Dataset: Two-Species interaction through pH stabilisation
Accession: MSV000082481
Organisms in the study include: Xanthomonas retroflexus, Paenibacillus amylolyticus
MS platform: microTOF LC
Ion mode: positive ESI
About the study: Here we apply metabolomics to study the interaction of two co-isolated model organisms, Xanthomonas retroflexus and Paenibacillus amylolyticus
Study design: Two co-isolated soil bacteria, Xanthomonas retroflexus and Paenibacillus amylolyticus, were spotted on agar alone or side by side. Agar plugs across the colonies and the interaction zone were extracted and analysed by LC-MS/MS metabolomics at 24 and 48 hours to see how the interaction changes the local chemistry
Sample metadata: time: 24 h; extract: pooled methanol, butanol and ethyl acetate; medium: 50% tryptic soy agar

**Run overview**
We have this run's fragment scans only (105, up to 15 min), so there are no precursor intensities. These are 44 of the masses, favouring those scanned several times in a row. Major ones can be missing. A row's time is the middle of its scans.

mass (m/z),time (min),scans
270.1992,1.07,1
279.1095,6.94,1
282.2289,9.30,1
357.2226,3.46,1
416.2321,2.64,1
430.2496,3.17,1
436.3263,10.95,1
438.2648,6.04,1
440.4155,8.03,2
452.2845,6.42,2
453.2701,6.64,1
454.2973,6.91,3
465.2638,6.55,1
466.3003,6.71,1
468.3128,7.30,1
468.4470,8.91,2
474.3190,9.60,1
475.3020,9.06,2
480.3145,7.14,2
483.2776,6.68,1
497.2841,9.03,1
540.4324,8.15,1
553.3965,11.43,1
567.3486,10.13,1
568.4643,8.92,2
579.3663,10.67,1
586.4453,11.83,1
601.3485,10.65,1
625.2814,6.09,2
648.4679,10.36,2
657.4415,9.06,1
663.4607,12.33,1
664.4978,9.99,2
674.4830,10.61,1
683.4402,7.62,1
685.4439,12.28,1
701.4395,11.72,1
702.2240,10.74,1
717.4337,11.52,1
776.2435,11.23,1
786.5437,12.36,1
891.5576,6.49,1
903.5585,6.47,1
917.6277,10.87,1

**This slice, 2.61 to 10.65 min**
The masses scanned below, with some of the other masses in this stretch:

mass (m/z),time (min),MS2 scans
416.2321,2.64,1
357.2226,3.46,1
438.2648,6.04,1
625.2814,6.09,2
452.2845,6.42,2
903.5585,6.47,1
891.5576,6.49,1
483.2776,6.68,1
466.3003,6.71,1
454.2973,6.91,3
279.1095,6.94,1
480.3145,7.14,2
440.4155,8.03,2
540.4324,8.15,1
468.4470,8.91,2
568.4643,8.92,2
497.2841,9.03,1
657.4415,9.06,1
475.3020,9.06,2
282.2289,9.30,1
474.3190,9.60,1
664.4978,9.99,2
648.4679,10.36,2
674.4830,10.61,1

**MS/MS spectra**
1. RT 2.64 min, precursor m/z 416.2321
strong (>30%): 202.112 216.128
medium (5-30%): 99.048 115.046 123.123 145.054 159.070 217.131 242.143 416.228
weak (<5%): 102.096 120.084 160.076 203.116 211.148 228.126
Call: Ion formula probably C20H34NO8+. This scan alone may not settle the call. Much of the strong signal is not assigned to this ion.

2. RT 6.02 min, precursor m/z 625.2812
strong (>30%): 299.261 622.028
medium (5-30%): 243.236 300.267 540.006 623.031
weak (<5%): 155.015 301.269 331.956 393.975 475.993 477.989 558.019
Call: C24H51O14P2+; most likely C24H50O14P2 as [M+H]+. No structure assigned. Class: Glycerophospholipids.
Ranked candidates for C24H50O14P2 [M+H]+: CCC(C)CCCCCCCCCCC(=O)OCC(O)COP(=O)(O)OCC(O)COP(=O)(O)OCC(O)CO (in silico), p=9%; CC(C)CCCCCCCCCCCC(=O)OCC(O)COP(=O)(O)OCC(O)COP(=O)(O)OCC(O)CO (in silico), p=5%; CCCCCCCCCCCCCCC(=O)OCC(O)COP(=O)(O)OCC(O)COP(=O)(O)OCC(O)CO (in silico), p=4%; none of these, p=82%
Peaks: 243.236 C15H31O2+; 299.261 C18H35O3+

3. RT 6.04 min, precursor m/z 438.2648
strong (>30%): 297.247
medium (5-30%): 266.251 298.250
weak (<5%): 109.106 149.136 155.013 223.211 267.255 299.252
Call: Tentatively the lipid LPE 15:1 (C20H40NO7P, [M+H]+). This scan alone may not settle the call.
Peaks: 266.251 C17H32NO+; 297.247 C18H33O3+

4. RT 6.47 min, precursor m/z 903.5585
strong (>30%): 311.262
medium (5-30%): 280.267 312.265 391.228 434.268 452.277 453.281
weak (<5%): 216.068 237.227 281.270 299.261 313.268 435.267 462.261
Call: Tentatively the lipid LPE 16:1 (C21H42NO7P, [2M+H]+). Another ion of the same compound would help confirm this.
Peaks: 280.267 C18H34NO+

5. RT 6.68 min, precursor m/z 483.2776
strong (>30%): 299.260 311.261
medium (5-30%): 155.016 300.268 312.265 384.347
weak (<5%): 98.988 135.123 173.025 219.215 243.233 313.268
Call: C22H44O9P+; most likely C22H43O9P as [M+H]+. No structure assigned.
Peaks: 299.260 C18H35O3+; 311.261 C19H35O3+

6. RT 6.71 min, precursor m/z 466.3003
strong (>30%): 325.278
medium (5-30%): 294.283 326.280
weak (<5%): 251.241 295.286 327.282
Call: Tentatively the lipid LPE 17:1 (C22H44NO7P, [M+H]+).
Peaks: 294.283 C19H36NO+; 325.278 C20H37O3+

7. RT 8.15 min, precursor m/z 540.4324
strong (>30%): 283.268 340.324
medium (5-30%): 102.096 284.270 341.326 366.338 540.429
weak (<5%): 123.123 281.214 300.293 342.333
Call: C31H58NO6+; most likely C31H57NO6 as [M+H]+. No structure assigned.
Ranked candidates for C31H57NO6 [M+H]+: CCCCCCCCCCCCCCCC(=O)OCCN1C(C)(C)CC(OC(=O)CCC(=O)O)CC1(C)C (in silico), p=23%; none of these, p=77%
Peaks: 283.268 C18H35O2+; 300.293 C18H38NO2+; 340.324 C21H42NO2+; 366.338 C23H44NO2+; 540.429 precursor

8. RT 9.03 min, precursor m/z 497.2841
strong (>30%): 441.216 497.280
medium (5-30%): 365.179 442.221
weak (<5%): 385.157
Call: C28H43NaO4P+; most likely C28H43O4P as [M+Na]+. No structure assigned. Another ion of the same compound would help confirm this.
Peaks: 385.157 C20H27NaO4P+; 441.216 C24H35NaO4P+ (C4H8 lost); 497.280 precursor

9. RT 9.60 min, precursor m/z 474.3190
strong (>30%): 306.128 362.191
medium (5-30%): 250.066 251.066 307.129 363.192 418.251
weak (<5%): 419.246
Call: Ion formula probably C28H45NO3P+. This scan alone may not settle the call.
Ranked candidates for C28H44NO3P [M+H]+: CC(C)(C)c1ccc(OP(N)(=O)Oc2ccc(C(C)(C)C)cc2C(C)(C)C)c(C(C)(C)C)c1 (in silico), p=11%; none of these, p=89%
Peaks: 306.128 C16H21NO3P+; 362.191 C20H29NO3P+; 418.251 C24H37NO3P+ (C4H8 lost)

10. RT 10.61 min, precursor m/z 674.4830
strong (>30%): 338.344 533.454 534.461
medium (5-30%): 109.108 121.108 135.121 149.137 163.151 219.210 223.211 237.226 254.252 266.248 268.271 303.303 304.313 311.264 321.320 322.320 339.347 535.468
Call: Ion formula probably C36H69NO8P+.
Peaks: 219.210 C16H27+; 254.252 C16H32NO+; 266.248 C17H32NO+; 303.303 C22H39+; 321.320 C22H41O+; 338.344 C22H44NO+

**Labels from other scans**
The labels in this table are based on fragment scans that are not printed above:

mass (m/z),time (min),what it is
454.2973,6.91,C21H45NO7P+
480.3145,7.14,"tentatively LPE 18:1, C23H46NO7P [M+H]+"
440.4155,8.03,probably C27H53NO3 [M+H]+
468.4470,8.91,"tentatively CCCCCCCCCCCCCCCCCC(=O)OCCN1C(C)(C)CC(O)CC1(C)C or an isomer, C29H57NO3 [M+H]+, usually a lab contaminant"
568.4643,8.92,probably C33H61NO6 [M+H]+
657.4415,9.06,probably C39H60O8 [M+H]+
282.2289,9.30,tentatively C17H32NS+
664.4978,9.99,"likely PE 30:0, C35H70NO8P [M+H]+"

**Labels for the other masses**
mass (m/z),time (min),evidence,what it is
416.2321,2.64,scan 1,tentatively C20H34NO8+ (the spectrum may be mixed)
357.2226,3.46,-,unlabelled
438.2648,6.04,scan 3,"tentatively LPE 15:1, C20H40NO7P [M+H]+"
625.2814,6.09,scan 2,probably C24H50O14P2 [M+H]+
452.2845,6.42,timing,probably [M+H]+ of the molecule that gives 903.5585 (tentatively LPE 16:1)
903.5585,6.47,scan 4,"tentatively LPE 16:1, C21H42NO7P [2M+H]+"
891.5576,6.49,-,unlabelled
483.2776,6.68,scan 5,probably C22H43O9P [M+H]+
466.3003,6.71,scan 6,"tentatively LPE 17:1, C22H44NO7P [M+H]+"
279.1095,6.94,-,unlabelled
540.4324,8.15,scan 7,probably C31H57NO6 [M+H]+
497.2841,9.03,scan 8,probably C28H43O4P [M+Na]+
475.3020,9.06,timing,probably [M+H]+ of the molecule that gives 497.2841 (C28H43O4P)
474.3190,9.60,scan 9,tentatively C28H45NO3P+
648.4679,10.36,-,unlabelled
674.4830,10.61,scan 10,tentatively C36H69NO8P+

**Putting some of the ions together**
- At 6.47 min, 2 masses probably come from one molecule, tentatively LPE 16:1 (C21H42NO7P): 903.5585 [2M+H]+ and 452.2845 [M+H]+.
- At 9.03 min, 2 masses probably come from one molecule, C28H43O4P: 497.2841 [M+Na]+ and 475.3020 [M+H]+.